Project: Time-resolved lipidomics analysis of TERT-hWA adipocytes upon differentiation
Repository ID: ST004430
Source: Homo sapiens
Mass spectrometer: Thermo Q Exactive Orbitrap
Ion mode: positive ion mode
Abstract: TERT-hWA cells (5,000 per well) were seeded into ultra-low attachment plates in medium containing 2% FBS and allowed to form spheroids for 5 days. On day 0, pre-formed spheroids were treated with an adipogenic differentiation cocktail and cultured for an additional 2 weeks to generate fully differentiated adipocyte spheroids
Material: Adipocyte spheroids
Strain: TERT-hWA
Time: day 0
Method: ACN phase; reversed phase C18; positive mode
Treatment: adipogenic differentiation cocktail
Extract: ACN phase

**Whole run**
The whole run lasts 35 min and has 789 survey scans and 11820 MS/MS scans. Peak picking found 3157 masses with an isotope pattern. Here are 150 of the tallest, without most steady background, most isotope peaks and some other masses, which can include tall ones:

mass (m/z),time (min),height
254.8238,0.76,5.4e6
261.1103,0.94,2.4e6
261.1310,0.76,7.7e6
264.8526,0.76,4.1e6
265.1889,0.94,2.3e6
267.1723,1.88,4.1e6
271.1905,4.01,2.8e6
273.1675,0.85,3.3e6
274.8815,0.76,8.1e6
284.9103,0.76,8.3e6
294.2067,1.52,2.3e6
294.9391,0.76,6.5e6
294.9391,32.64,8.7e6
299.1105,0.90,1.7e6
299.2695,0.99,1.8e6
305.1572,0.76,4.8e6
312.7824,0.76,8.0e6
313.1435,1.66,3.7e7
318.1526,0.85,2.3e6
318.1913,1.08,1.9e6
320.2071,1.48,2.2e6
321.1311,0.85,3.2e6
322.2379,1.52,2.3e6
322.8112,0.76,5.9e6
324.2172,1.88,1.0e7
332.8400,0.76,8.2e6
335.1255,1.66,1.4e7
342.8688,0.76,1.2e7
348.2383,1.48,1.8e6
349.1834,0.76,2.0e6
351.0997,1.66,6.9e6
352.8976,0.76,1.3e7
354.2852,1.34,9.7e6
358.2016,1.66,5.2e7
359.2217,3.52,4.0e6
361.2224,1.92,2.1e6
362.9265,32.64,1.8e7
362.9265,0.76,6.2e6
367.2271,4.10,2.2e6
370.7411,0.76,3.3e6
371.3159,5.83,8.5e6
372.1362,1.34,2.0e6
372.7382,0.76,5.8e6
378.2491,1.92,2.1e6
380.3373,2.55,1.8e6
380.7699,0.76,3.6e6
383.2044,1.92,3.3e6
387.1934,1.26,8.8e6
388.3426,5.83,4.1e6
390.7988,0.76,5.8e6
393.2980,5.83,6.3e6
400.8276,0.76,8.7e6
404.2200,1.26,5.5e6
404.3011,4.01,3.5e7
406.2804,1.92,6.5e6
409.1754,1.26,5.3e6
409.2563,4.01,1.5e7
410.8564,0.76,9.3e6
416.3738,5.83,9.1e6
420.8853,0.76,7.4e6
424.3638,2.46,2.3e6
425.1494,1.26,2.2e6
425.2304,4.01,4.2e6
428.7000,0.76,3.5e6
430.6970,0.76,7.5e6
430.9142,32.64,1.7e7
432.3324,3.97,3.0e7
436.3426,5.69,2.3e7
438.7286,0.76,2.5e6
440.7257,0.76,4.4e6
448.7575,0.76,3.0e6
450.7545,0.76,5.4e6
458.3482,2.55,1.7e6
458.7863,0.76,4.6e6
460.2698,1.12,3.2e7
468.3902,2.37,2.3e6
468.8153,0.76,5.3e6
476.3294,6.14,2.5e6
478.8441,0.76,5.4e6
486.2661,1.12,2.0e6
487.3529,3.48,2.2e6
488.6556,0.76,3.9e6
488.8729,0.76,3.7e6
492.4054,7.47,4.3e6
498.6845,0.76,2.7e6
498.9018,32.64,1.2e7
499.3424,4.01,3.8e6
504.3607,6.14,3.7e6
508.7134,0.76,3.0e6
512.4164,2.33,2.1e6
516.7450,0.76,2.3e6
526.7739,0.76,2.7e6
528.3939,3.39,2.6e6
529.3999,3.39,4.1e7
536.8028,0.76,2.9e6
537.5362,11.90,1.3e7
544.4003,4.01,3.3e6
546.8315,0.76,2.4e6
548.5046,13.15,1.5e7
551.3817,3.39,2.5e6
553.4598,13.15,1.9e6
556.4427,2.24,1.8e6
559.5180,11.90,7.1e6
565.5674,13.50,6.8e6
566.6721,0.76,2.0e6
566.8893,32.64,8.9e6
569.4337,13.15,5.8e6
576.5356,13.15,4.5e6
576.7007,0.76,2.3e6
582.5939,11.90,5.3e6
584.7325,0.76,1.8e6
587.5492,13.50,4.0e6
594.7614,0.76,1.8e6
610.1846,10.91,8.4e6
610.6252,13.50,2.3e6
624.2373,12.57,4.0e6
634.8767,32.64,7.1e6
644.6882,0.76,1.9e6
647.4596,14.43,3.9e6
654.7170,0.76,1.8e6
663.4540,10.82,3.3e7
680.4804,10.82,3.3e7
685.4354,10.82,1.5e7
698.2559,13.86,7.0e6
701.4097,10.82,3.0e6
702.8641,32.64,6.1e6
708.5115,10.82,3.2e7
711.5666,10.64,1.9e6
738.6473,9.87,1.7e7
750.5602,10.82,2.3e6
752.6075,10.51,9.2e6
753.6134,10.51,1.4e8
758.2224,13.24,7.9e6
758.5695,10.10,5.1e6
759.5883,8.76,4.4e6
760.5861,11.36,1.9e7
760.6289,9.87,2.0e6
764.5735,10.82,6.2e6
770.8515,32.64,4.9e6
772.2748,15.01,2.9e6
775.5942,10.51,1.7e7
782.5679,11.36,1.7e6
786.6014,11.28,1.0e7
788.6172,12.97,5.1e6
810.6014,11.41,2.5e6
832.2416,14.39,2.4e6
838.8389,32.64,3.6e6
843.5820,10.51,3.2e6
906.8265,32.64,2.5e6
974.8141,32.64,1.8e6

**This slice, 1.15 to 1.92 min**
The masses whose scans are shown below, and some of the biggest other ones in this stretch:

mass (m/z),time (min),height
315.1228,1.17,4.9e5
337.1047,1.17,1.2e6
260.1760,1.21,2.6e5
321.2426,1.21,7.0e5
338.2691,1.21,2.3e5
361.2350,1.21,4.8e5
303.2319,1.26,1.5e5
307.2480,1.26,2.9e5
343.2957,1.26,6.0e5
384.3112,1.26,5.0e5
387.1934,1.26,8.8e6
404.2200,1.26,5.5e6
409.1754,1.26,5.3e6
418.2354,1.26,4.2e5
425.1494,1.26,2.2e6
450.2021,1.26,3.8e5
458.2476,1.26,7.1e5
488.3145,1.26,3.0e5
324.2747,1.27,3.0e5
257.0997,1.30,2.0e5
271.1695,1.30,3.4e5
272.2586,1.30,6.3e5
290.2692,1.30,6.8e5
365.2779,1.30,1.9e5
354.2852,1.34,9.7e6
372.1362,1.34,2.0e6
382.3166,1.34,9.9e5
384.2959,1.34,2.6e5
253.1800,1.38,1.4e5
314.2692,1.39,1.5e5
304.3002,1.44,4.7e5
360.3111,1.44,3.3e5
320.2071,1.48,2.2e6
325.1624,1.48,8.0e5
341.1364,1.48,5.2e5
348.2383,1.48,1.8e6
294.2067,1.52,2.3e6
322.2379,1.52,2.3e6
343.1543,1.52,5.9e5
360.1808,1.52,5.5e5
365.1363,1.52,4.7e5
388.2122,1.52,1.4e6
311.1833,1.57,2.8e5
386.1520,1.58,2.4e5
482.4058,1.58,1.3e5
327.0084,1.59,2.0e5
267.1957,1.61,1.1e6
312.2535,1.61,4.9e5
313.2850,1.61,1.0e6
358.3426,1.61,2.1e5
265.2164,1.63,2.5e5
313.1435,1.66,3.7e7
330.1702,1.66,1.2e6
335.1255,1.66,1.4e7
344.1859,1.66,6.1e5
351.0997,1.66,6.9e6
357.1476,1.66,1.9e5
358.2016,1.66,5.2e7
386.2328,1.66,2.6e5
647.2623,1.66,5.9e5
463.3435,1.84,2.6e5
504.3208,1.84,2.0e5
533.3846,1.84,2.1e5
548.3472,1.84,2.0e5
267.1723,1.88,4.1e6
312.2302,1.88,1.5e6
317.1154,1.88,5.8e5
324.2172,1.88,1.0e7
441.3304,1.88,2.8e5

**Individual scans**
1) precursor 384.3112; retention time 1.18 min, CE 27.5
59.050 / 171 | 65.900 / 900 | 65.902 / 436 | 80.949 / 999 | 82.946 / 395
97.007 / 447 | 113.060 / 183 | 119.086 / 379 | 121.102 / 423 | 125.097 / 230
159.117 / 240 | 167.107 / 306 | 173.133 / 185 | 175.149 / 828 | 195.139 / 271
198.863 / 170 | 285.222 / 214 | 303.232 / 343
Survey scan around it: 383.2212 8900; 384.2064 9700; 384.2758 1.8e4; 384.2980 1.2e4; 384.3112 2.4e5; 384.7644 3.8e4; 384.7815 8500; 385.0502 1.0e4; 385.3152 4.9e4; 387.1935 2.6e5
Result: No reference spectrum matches. No formula scored well. Fragments with one fitting formula: 173.133 C13H17+, 167.107 C10H15O2+, 159.117 C12H15+, 125.097 C8H13O+, 121.102 C9H13+, 119.086 C9H11+, 113.060 C6H9O2+.

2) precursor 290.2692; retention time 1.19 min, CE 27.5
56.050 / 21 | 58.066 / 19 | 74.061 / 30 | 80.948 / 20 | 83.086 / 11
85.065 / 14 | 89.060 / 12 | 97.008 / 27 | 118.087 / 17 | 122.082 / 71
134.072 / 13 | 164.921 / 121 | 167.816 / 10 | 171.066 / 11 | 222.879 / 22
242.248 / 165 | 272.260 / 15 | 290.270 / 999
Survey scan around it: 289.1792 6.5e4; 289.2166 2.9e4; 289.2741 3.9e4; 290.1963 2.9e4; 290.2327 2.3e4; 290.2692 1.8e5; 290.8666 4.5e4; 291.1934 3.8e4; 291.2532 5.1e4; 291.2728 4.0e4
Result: Ion C16H36NO3+, likely [M]+ of C16H36NO3; structure open. Likely class: Organonitrogen compounds.
Peak assignments:
- m/z 290.270 precursor
- m/z 272.260 C16H34NO2+ loss of H2O
- m/z 242.248 C15H32NO+ loss of CH4O2
- m/z 122.082 C4H12NO3+
- m/z 118.087 C5H12NO2+
- m/z 85.065 C5H9O+
- m/z 83.086 C6H11+
- m/z 74.061 C3H8NO+
- m/z 58.066 C3H8N+
- m/z 56.050 C3H6N+
Possible structures for C16H36NO3 [M]+ (probability):
- dodecyl-hydroxy-bis(2-hydroxyethyl)azanium, CCCCCCCCCCCC[N+](O)(CCO)CCO: 0.47
- CCCCCCCCCCCC[N+](CO)(CO)CCO (in silico): 0.05
- something else: 0.48

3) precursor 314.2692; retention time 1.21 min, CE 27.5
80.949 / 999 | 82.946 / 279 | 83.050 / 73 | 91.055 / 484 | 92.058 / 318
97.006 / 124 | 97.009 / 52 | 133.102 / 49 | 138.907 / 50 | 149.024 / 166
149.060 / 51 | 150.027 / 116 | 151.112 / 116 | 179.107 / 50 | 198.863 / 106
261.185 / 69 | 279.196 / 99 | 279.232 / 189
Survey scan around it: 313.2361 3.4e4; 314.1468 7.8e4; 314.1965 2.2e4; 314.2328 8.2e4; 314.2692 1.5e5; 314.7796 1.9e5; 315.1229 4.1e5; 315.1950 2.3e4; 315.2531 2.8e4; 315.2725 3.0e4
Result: Best ion formula, uncertain: C18H36NO3+. Much of the strong signal is not assigned to this ion. The spectrum may be mixed.

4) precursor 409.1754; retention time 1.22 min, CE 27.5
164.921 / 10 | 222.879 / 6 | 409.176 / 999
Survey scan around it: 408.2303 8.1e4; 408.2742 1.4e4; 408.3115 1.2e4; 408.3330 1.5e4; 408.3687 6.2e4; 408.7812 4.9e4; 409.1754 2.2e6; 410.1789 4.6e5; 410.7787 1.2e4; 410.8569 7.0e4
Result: Best ion formula, uncertain: C21H26N2NaO5+. Another ion of the same compound would help confirm this.

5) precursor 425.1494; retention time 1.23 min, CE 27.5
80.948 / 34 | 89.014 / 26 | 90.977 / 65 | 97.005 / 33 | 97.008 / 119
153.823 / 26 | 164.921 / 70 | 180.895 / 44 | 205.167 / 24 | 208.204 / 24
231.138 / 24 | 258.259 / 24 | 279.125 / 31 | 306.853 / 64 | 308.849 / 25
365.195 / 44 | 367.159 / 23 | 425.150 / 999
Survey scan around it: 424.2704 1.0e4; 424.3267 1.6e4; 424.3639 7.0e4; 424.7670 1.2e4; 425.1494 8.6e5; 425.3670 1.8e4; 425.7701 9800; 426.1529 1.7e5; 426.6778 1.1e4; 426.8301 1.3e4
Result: Comes out with scan 4, and the two masses fit one molecule, C21H26N2O5, as [M+Na]+ there and [M+K]+ here. So this ion is probably C21H26KN2O5+.

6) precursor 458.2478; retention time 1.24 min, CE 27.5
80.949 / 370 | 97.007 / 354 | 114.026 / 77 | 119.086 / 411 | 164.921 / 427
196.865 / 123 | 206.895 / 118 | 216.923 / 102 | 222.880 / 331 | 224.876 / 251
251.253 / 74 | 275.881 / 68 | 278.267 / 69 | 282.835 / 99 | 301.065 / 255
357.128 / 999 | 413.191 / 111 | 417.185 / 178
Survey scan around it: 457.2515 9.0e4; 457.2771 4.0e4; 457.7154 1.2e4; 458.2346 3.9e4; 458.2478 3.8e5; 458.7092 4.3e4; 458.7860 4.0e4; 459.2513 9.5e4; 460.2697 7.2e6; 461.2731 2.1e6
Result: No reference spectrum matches. No formula scored well. Precursor loses C2H7N to 413.191. Fragments with one fitting formula: 119.086 C9H11+.

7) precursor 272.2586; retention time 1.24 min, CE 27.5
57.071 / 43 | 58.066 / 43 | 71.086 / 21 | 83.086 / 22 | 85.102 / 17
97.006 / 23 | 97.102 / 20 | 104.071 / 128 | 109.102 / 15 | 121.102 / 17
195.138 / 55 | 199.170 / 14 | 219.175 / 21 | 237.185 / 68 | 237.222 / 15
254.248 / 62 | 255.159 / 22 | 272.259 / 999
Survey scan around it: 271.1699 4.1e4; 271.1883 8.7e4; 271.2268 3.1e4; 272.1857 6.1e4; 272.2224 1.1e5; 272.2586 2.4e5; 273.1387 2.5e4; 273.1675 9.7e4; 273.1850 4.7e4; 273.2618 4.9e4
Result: The ion is C16H34NO2+.
Peak assignments:
- m/z 272.259 precursor
- m/z 254.248 C16H32NO+ loss of H2O
- m/z 237.222 C16H29O+ loss of H2O + NH3
- m/z 199.170 C12H23O2+ loss of C4H11N
- m/z 121.102 C9H13+
- m/z 109.102 C8H13+
- m/z 104.071 C4H10NO2+
- m/z 97.102 C7H13+
- m/z 85.102 C6H13+
- m/z 83.086 C6H11+
- m/z 71.086 C5H11+
- m/z 58.066 C3H8N+
- m/z 57.071 C4H9+
Possible structures (probability):
- 2-(Dodecyldimethylammonio)acetate, CCCCCCCCCCCC[N+](C)(C)CC(=O)[O-] as [M+H]+: 0.24
- Dodecyl methacrylate, C=C(C)C(=O)OCCCCCCCCCCCC as [M+NH4]+: 0.05
- something else: 0.71

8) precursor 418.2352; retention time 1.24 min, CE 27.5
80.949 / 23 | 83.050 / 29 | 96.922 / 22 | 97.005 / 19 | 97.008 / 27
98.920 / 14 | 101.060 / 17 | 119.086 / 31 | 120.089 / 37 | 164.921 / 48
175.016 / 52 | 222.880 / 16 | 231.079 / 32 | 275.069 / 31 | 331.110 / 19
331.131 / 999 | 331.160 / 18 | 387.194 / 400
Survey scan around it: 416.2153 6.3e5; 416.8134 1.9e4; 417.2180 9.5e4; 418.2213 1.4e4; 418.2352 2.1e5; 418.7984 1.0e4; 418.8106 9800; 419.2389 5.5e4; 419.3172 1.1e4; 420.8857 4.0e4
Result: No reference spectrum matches. Ranked ion formulas (unconfirmed): C20H37NO6P+, score 0.37. Precursor loses CH5N to 387.194.

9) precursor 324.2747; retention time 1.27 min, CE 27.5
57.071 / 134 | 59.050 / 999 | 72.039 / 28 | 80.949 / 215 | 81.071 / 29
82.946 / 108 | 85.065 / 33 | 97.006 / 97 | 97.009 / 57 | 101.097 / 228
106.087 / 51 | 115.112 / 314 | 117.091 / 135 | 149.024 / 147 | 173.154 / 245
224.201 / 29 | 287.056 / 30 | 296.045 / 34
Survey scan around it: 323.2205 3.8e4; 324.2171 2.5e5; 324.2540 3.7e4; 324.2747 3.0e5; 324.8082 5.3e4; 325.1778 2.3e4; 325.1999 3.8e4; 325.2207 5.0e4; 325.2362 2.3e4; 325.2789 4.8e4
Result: Ion C16H38NO5+, likely [M+NH4]+ of C16H34O5; structure open. Likely class: Organooxygen compounds.
Peak assignments:
- m/z 173.154 C10H21O2+
- m/z 117.091 C6H13O2+
- m/z 115.112 C7H15O+
- m/z 101.097 C6H13O+
- m/z 59.050 C3H7O+
- m/z 57.071 C4H9+
Possible structures for C16H34O5 [M+NH4]+ (probability):
- 3-[3-[3-(3-butoxypropoxy)propoxy]propoxy]propan-1-ol, CCCCOCCCOCCCOCCCOCCCO: 0.34
- CCCCOCC(C)OCC(C)OCC(C)OCC(C)O: 0.21
- 2-[2-[2-(2-butoxypropoxy)propoxy]propoxy]propan-1-ol, CCCCOC(C)COC(C)COC(C)COC(C)CO: 0.04
- something else: 0.41

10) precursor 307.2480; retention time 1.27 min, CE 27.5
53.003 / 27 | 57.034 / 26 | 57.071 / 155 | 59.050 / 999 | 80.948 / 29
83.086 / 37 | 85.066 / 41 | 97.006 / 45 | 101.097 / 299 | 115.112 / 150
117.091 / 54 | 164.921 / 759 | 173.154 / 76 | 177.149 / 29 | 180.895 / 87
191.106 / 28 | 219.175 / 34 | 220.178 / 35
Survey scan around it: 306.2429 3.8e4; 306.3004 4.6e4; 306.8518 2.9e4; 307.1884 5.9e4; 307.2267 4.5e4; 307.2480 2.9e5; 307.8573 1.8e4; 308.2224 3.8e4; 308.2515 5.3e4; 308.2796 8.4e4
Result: Ion C16H35O5+, likely [M+H]+ of C16H34O5; structure open. Likely class: Organooxygen compounds.
Peak assignments:
- m/z 173.154 C10H21O2+
- m/z 117.091 C6H13O2+
- m/z 115.112 C7H15O+
- m/z 101.097 C6H13O+
- m/z 85.066 C5H9O+
- m/z 59.050 C3H7O+
- m/z 57.071 C4H9+
Possible structures for C16H34O5 [M+H]+ (probability):
- CCCCOCC(C)OCC(C)OCC(C)OCC(C)O: 0.16
- 3-[3-[3-(3-butoxypropoxy)propoxy]propoxy]propan-1-ol, CCCCOCCCOCCCOCCCOCCCO: 0.15
- 2-[2-[2-(2-butoxypropoxy)propoxy]propoxy]propan-1-ol, CCCCOC(C)COC(C)COC(C)COC(C)CO: 0.04
- something else: 0.65

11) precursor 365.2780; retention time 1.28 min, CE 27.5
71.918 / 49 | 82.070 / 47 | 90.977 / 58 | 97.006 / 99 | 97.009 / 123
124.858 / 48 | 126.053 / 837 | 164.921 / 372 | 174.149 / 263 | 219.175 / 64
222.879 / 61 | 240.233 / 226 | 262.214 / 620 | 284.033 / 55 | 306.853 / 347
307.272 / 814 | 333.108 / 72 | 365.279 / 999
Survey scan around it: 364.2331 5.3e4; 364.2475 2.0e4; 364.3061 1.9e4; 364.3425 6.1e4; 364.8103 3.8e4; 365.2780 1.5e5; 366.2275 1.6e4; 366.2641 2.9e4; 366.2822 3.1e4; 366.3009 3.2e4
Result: Lauramidopropyl betaine, CCCCCCCCCCCC(=O)NCCC[N+](C)(C)CC(=O)[O-] or a close isomer (C19H38N2O3, [M+Na]+).
Peak assignments:
- m/z 365.279 precursor
- m/z 307.272 C17H36N2NaO+ loss of C2H2O2
- m/z 262.214 C15H29NNaO+
- m/z 240.233 C15H30NO+
- m/z 174.149 C9H20NO2+
- m/z 126.053 C4H9NNaO2+

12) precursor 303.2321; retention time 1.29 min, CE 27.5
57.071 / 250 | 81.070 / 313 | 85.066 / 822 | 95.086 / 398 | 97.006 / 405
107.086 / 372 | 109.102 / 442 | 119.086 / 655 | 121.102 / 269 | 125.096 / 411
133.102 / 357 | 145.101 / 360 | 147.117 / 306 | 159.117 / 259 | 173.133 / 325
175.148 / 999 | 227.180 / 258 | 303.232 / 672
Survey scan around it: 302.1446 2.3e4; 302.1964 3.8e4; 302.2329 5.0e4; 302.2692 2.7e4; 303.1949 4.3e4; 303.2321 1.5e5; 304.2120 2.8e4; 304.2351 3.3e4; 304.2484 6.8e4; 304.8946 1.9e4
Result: The ion is C20H31O2+.
Peak assignments:
- m/z 303.232 precursor
- m/z 227.180 C17H23+ loss of C3H8O2
- m/z 175.148 C13H19+
- m/z 173.133 C13H17+
- m/z 159.117 C12H15+
- m/z 147.117 C11H15+
- m/z 145.101 C11H13+
- m/z 133.102 C10H13+
- m/z 125.096 C8H13O+
- m/z 121.102 C9H13+
- m/z 119.086 C9H11+
- m/z 109.102 C8H13+
- m/z 107.086 C8H11+
- m/z 95.086 C7H11+
- m/z 85.066 C5H9O+
- m/z 81.070 C6H9+
- m/z 57.071 C4H9+

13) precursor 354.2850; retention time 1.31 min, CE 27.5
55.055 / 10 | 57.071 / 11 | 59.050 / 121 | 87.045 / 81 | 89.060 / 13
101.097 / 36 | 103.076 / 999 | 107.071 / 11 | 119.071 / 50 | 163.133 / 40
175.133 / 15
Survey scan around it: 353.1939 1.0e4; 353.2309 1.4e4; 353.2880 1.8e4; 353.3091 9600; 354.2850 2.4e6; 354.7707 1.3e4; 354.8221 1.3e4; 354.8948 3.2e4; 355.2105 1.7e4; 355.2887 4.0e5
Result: Ion C17H40NO6+, likely [M+NH4]+ of C17H36O6; structure open. Likely class: Organooxygen compounds.
Peak assignments:
- m/z 119.071 C5H11O3+
- m/z 103.076 C5H11O2+
- m/z 87.045 C4H7O2+
- m/z 59.050 C3H7O+
Possible structures for C17H36O6 [M+NH4]+ (probability):
- CCCCOCCOCCOCOCCOCCOCCCC: 0.33
- something else: 0.67

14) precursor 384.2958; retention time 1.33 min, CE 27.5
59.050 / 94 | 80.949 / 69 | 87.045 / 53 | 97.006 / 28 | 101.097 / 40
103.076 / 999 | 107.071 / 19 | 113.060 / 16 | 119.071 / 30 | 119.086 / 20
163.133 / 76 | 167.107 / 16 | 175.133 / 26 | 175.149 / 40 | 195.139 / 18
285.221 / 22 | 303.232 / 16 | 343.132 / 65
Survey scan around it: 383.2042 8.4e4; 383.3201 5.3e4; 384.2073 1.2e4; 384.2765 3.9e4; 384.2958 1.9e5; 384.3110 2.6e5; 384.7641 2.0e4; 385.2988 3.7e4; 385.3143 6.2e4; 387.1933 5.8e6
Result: Ion C18H42NO7+, likely [M+NH4]+ of C18H38O7; structure open. Likely class: Organooxygen compounds.
Peak assignments:
- m/z 175.149 C13H19+
- m/z 163.133 C8H19O3+
- m/z 103.076 C5H11O2+
- m/z 101.097 C6H13O+
- m/z 87.045 C4H7O2+
- m/z 59.050 C3H7O+
Possible structures for C18H38O7 [M+NH4]+ (probability):
- CCCCOCCOCCOCOCOCCOCCOCCCC (in silico): 0.21
- something else: 0.79

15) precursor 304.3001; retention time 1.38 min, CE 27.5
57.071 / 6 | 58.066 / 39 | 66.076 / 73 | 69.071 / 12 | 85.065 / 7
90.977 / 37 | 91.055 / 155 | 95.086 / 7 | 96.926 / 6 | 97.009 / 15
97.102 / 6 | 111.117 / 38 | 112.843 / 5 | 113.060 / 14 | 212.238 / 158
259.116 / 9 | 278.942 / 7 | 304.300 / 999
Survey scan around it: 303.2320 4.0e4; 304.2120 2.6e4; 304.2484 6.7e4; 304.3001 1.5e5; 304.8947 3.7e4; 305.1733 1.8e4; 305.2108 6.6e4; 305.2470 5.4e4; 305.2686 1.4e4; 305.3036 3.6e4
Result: Benzododecinium, CCCCCCCCCCCC[N+](C)(C)Cc1ccccc1 or a close isomer (C21H38N, [M]+). Likely class: Benzene and substituted derivatives.
Peak assignments:
- m/z 304.300 precursor
- m/z 212.238 C14H30N+ loss of C7H8
- m/z 111.117 C8H15+
- m/z 97.102 C7H13+
- m/z 95.086 C7H11+
- m/z 91.055 C7H7+
- m/z 69.071 C5H9+
- m/z 58.066 C3H8N+

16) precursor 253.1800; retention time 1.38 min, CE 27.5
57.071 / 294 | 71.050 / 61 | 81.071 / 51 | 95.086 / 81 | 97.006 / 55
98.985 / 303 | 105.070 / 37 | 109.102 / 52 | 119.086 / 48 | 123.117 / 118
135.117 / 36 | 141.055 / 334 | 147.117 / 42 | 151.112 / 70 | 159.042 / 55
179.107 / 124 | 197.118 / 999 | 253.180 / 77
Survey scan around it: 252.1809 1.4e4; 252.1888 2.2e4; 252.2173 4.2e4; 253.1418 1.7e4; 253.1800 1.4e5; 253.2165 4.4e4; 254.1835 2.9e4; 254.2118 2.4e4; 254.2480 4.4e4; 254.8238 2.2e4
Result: Ion C15H25O3+, likely [M+H]+ of C15H24O3; structure open.
Peak assignments:
- m/z 253.180 precursor
- m/z 197.118 C11H17O3+ loss of C4H8
- m/z 179.107 C11H15O2+ loss of C4H10O
- m/z 151.112 C10H15O+
- m/z 147.117 C11H15+
- m/z 141.055 C7H9O3+
- m/z 123.117 C9H15+
- m/z 119.086 C9H11+
- m/z 109.102 C8H13+
- m/z 95.086 C7H11+
- m/z 81.071 C6H9+
- m/z 71.050 C4H7O+
- m/z 57.071 C4H9+

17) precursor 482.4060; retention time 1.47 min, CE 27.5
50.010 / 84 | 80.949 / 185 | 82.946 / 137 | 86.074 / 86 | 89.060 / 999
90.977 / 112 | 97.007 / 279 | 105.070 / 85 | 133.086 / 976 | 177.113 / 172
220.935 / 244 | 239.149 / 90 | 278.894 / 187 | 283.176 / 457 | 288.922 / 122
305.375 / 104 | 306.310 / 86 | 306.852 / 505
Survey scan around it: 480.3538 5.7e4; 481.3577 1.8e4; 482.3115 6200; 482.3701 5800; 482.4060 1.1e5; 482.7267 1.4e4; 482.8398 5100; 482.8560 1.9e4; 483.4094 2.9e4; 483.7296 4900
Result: Ion C25H56NO7+, likely [M+NH4]+ of C25H52O7; structure open. Likely class: Organooxygen compounds.
Peak assignments:
- m/z 283.176 C12H27O7+
- m/z 239.149 C10H23O6+
- m/z 105.070 C8H9+
Possible structures for C25H52O7 [M+NH4]+ (probability):
- CCCCCCCCCCCCCOCCOCCOCCOCCOCCOCCO: 0.29
- CC(C)CCCCCCCCCCOCCOCCOCCOCCOCCOCCO: 0.04
- CCCCCCCCCCCC(C)OCCOCCOCCOCCOCCOCCO (in silico): 0.04
- something else: 0.63

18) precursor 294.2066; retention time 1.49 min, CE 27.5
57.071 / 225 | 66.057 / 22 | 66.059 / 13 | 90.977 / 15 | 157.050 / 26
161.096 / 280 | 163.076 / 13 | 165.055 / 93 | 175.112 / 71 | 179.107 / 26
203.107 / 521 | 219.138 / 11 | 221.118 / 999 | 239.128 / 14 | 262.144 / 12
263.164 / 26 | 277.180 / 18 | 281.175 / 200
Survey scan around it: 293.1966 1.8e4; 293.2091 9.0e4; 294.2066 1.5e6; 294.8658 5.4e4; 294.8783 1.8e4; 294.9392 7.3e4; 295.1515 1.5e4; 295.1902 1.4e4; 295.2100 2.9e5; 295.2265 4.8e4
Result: The ion is C17H28NO3+. Likely class: Benzene and substituted derivatives.
Peak assignments:
- m/z 221.118 C13H17O3+ loss of C4H11N
- m/z 175.112 C12H15O+
- m/z 165.055 C9H9O3+
- m/z 161.096 C11H13O+
- m/z 57.071 C4H9+

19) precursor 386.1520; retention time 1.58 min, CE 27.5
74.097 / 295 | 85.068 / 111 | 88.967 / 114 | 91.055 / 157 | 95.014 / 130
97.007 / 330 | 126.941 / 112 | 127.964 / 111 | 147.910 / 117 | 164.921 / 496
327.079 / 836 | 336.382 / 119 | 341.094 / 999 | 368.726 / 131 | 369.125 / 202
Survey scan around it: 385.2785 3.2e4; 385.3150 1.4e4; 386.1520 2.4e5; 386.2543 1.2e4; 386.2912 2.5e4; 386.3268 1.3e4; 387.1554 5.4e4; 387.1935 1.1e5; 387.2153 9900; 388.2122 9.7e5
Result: The ion is C21H25NO4P+. Another ion of the same compound would help confirm this.
Peak assignments:
- m/z 369.125 C21H22O4P+ loss of NH3
- m/z 341.094 C19H18O4P+ loss of C2H7N
- m/z 327.079 C18H16O4P+ loss of C3H9N
- m/z 91.055 C7H7+

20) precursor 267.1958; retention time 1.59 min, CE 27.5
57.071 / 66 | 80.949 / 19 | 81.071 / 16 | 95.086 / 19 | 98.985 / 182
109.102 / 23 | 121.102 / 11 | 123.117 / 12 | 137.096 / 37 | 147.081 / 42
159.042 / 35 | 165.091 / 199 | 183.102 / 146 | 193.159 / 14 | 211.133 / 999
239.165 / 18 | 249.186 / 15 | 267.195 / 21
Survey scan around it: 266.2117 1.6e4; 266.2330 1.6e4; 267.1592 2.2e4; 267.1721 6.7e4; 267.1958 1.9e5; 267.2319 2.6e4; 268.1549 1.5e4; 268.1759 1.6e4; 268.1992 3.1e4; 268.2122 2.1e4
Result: The ion is C16H27O3+.
Peak assignments:
- m/z 267.195 precursor
- m/z 211.133 C12H19O3+ loss of C4H8
- m/z 183.102 C10H15O3+ loss of C6H12
- m/z 165.091 C10H13O2+
- m/z 57.071 C4H9+

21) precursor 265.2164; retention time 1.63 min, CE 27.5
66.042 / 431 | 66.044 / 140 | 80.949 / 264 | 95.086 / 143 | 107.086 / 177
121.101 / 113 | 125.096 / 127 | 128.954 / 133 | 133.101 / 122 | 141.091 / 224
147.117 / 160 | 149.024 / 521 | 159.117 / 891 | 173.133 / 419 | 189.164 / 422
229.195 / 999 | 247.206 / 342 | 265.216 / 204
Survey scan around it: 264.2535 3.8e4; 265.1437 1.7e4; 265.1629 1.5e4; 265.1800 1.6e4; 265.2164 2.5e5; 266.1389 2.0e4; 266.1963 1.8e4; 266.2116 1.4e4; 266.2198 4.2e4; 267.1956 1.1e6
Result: The ion is C17H29O2+.
Peak assignments:
- m/z 265.216 precursor
- m/z 247.206 C17H27O+ loss of H2O
- m/z 229.195 C17H25+ loss of 2 H2O
- m/z 189.164 C14H21+ loss of C3H8O2
- m/z 147.117 C11H15+
- m/z 141.091 C8H13O2+
- m/z 133.101 C10H13+
- m/z 125.096 C8H13O+
- m/z 121.101 C9H13+
- m/z 107.086 C8H11+
- m/z 95.086 C7H11+

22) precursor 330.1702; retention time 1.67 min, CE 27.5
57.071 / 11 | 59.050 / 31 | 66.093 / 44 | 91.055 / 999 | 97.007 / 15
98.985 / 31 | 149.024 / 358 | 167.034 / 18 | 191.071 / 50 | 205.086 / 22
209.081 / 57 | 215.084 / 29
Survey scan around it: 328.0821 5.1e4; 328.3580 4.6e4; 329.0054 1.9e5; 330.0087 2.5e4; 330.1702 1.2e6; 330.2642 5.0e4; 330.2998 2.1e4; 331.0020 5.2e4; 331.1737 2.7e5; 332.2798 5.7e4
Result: The ion is C19H24NO4+. Likely class: Benzene and substituted derivatives.
Peak assignments:
- m/z 209.081 C11H13O4+
- m/z 191.071 C11H11O3+
- m/z 149.024 C8H5O3+
- m/z 91.055 C7H7+

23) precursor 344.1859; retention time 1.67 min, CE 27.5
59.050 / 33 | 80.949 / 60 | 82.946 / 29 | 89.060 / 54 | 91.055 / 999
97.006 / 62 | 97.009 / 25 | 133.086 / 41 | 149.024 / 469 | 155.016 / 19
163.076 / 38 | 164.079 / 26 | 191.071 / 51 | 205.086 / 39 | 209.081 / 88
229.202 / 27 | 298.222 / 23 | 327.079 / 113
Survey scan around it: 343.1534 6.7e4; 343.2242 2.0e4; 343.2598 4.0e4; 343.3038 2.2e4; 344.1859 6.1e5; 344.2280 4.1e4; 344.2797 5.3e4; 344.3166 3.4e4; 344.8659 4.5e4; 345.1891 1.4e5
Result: Ion C20H26NO4+, likely [M+NH4]+ of C20H22O4; structure open. Likely class: Benzene and substituted derivatives.
Peak assignments:
- m/z 209.081 C11H13O4+
- m/z 191.071 C11H11O3+
- m/z 149.024 C8H5O3+
- m/z 91.055 C7H7+
Possible structures for C20H22O4 [M+NH4]+ (probability):
- 3-O-(1-phenylpropyl) 1-O-propyl benzene-1,3-dicarboxylate, CCCOC(=O)c1cccc(C(=O)OC(CC)c2ccccc2)c1: 0.05
- bis(1-phenylpropyl), CCC(OC(=O)C(=O)OC(CC)c1ccccc1)c1ccccc1: 0.04
- CCCOC(=O)c1ccccc1C(=O)OC(CC)c1ccccc1 (in silico): 0.03
- something else: 0.88

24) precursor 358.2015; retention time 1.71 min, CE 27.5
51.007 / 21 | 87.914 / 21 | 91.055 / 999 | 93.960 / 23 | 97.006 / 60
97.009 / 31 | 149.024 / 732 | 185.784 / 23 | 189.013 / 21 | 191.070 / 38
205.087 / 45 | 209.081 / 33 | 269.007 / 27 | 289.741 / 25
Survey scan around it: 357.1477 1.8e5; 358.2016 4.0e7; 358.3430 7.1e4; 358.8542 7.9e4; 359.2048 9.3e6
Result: The ion is C21H28NO4+. Likely class: Benzene and substituted derivatives.
Peak assignments:
- m/z 205.087 C12H13O3+
- m/z 149.024 C8H5O3+
- m/z 91.055 C7H7+

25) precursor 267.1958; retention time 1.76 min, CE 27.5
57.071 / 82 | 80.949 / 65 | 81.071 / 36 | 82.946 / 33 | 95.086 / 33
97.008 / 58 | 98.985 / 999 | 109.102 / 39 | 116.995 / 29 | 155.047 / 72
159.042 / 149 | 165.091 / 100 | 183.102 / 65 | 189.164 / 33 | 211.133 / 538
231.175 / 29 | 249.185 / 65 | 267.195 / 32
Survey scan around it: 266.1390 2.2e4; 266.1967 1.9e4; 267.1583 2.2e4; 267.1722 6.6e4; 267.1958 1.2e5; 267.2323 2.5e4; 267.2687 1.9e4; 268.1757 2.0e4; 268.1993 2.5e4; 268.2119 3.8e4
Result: Best ion formula, uncertain: C16H27O3+. Much of the strong signal is not assigned to this ion. The spectrum may be mixed.

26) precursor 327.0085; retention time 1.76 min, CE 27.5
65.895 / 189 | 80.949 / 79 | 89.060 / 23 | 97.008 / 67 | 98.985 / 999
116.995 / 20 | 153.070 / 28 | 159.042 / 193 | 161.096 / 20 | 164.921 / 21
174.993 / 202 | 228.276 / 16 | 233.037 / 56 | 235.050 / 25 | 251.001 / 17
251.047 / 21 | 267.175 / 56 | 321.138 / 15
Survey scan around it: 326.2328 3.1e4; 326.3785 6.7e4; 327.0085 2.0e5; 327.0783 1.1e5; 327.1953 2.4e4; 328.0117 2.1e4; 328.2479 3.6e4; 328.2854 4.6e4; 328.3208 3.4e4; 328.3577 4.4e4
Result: Best ion formula, uncertain: C9H19Cl3O4P+. The spectrum may be mixed.

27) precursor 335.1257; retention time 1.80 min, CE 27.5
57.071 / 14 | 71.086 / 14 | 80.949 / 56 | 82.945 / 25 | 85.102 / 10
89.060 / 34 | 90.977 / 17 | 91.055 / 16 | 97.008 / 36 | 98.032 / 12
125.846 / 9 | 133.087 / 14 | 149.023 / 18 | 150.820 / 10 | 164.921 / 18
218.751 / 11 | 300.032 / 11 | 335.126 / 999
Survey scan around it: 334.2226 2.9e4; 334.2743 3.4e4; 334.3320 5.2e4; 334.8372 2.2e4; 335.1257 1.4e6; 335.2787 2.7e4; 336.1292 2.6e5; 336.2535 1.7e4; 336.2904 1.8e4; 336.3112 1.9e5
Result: Appears at about the same time as scan 22, and the two masses fit one molecule, C19H20O4, as [M+NH4]+ there and [M+Na]+ here. So this ion is probably C19H20NaO4+.

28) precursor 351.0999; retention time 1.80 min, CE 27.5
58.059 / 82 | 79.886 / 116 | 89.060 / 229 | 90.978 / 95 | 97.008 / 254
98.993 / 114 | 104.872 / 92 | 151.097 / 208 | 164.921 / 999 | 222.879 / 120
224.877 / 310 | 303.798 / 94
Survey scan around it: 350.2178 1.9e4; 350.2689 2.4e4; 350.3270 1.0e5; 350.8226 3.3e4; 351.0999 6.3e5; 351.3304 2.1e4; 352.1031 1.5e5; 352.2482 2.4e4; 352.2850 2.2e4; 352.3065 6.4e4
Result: Comes out with scan 22, and together they fit one molecule, C19H20O4, as [M+NH4]+ there and [M+K]+ here. The ion is then C19H20KO4+.

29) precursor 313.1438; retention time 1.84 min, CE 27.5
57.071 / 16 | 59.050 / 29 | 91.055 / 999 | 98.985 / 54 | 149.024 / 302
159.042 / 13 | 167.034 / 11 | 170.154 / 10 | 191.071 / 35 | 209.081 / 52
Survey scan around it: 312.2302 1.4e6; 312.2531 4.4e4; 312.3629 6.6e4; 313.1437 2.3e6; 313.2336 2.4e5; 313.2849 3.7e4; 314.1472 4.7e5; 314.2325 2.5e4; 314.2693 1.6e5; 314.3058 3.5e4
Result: Comes out with scan 22, and together they fit one molecule, C19H20O4, as [M+NH4]+ there and [M+H]+ here. Likely Benzyl butyl phthalate, CCCCOC(=O)c1ccccc1C(=O)OCc1ccccc1 or a close isomer (C19H20O4, [M+H]+). Likely class: Benzene and substituted derivatives.
Peak assignments:
- m/z 209.081 C11H13O4+
- m/z 149.024 C8H5O3+
- m/z 91.055 C7H7+

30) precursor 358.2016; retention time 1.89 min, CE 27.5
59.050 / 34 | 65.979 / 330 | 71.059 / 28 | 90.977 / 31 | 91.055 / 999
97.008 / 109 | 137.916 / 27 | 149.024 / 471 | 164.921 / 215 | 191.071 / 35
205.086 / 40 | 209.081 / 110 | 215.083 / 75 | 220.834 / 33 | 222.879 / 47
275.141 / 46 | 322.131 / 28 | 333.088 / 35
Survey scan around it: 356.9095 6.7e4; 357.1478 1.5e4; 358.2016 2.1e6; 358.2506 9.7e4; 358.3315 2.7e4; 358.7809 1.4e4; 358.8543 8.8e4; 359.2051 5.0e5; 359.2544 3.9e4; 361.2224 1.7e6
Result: Best ion formula, uncertain: C21H28NO4+. A better scan would help confirm this.
Peak assignments:
- m/z 209.081 C11H13O4+
- m/z 149.024 C8H5O3+
- m/z 91.055 C7H7+

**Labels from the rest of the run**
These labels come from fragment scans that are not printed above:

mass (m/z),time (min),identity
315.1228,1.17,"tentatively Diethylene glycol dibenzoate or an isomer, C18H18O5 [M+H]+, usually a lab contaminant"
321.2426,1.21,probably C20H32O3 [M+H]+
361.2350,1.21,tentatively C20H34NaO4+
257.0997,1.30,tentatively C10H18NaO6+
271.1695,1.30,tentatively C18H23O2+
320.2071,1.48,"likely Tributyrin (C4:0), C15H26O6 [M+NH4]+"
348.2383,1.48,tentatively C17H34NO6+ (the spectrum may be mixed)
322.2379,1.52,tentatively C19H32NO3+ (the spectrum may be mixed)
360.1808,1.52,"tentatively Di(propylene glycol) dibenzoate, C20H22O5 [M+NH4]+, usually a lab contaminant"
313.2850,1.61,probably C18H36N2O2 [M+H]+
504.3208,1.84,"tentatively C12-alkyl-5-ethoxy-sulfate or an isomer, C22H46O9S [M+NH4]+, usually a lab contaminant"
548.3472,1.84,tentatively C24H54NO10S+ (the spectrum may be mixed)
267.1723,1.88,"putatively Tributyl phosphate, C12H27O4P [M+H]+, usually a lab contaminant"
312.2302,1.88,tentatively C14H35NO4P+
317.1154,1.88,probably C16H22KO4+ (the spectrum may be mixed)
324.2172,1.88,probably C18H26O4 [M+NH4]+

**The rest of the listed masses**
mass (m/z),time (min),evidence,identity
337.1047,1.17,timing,"probably [M+Na]+ of the molecule that gives 315.1228 (tentatively Diethylene glycol dibenzoate or an isomer), usually a lab contaminant"
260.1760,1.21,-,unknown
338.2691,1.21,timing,probably [M+NH4]+ of the molecule that gives 321.2426 (C20H32O3)
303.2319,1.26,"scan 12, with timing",probably [M+H-H2O]+ of the molecule that gives 321.2426 (C20H32O3)
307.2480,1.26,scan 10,probably C16H34O5 [M+H]+
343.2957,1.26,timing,"probably [M+H]+ of the molecule that gives 365.2779 (Lauramidopropyl betaine or an isomer), usually a lab contaminant"
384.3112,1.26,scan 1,unknown
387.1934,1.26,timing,probably [M+H]+ of the molecule that gives 409.1754 (tentatively C21H26N2O5)
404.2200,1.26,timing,probably [M+NH4]+ of the molecule that gives 409.1754 (tentatively C21H26N2O5)
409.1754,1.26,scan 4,"tentatively C21H26N2NaO5+, which with 387.1934, 404.2200 and 425.1494 fits [M+Na]+ of C21H26N2O5"
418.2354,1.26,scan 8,unknown
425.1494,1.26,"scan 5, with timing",probably [M+K]+ of the molecule that gives 409.1754 (tentatively C21H26N2O5)
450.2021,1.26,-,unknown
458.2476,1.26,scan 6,unknown
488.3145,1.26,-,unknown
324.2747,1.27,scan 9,probably C16H34O5 [M+NH4]+
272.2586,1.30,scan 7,C16H34NO2+
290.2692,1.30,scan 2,probably C16H36NO3 [M]+
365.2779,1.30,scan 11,"Lauramidopropyl betaine or an isomer, C19H38N2O3 [M+Na]+, usually a lab contaminant"
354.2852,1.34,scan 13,probably C17H36O6 [M+NH4]+
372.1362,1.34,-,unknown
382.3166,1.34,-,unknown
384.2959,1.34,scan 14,probably C18H38O7 [M+NH4]+
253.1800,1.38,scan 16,probably C15H24O3 [M+H]+
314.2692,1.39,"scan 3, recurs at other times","tentatively C18H36NO3+ (the spectrum may be mixed) (perhaps background, or a peak's tail)"
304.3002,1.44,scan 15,"Benzododecinium or an isomer, C21H38N [M]+, usually a lab contaminant"
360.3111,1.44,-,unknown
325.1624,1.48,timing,probably [M+Na]+ of the molecule that gives 320.2071 (likely Tributyrin (C4:0))
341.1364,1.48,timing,probably [M+K]+ of the molecule that gives 320.2071 (likely Tributyrin (C4:0))
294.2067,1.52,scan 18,C17H28NO3+
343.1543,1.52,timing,"probably [M+H]+ of the molecule that gives 360.1808 (tentatively Di(propylene glycol) dibenzoate), usually a lab contaminant"
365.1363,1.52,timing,"probably [M+Na]+ of the molecule that gives 360.1808 (tentatively Di(propylene glycol) dibenzoate), usually a lab contaminant"
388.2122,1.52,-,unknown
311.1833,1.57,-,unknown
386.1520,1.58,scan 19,probably C21H25NO4P+
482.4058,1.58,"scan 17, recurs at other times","probably C25H52O7 [M+NH4]+ (perhaps background, or a peak's tail)"
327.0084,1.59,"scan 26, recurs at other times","tentatively C9H19Cl3O4P+ (the spectrum may be mixed) (perhaps background, or a peak's tail)"
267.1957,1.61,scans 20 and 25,C16H27O3+
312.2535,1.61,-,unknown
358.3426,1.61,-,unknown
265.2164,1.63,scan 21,C17H29O2+
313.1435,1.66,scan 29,"likely Benzyl butyl phthalate or an isomer, C19H20O4 [M+H]+, usually a lab contaminant"
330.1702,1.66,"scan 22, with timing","probably [M+NH4]+ of the molecule that gives 313.1435 (likely Benzyl butyl phthalate or an isomer), usually a lab contaminant"
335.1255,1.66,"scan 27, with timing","probably [M+Na]+ of the molecule that gives 313.1435 (likely Benzyl butyl phthalate or an isomer), usually a lab contaminant"
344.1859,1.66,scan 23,probably C20H22O4 [M+NH4]+
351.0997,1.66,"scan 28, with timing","probably [M+K]+ of the molecule that gives 313.1435 (likely Benzyl butyl phthalate or an isomer), usually a lab contaminant"
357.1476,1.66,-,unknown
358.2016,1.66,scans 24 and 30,C21H28NO4+
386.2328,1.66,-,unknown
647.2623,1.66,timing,"probably [2M+Na]+ of the molecule that gives 313.1435 (likely Benzyl butyl phthalate or an isomer), usually a lab contaminant"
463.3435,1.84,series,"probably a PEG-type polymer or detergent, in a series with steps of C2H4O"
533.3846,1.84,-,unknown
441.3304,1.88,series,"probably a PEG-type polymer or detergent, in a series with steps of C2H4O"

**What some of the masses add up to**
- At 1.17 min, 2 masses probably come from one molecule, tentatively Diethylene glycol dibenzoate or an isomer (C18H18O5), usually a lab contaminant: 315.1228 [M+H]+ and 337.1047 [M+Na]+.
- At 1.21 min, 3 masses probably come from one molecule, C20H32O3: 321.2426 [M+H]+, 338.2691 [M+NH4]+ and 303.2319 [M+H-H2O]+.
- At 1.26 min, 4 masses probably come from one molecule, C21H26N2O5: 409.1754 [M+Na]+, 387.1934 [M+H]+, 404.2200 [M+NH4]+ and 425.1494 [M+K]+.
- At 1.30 min, 2 masses probably come from one molecule, Lauramidopropyl betaine or an isomer (C19H38N2O3), usually a lab contaminant: 365.2779 [M+Na]+ and 343.2957 [M+H]+.
- At 1.48 min, 3 masses probably come from one molecule, likely Tributyrin (C4:0) (C15H26O6): 320.2071 [M+NH4]+, 325.1624 [M+Na]+ and 341.1364 [M+K]+.
- At 1.52 min, 3 masses probably come from one molecule, tentatively Di(propylene glycol) dibenzoate (C20H22O5), usually a lab contaminant: 360.1808 [M+NH4]+, 343.1543 [M+H]+ and 365.1363 [M+Na]+.
- At 1.66 min, 5 masses probably come from one molecule, likely Benzyl butyl phthalate or an isomer (C19H20O4), usually a lab contaminant: 313.1435 [M+H]+, 335.1255 [M+Na]+, 330.1702 [M+NH4]+, 351.0997 [M+K]+ and 647.2623 [2M+Na]+.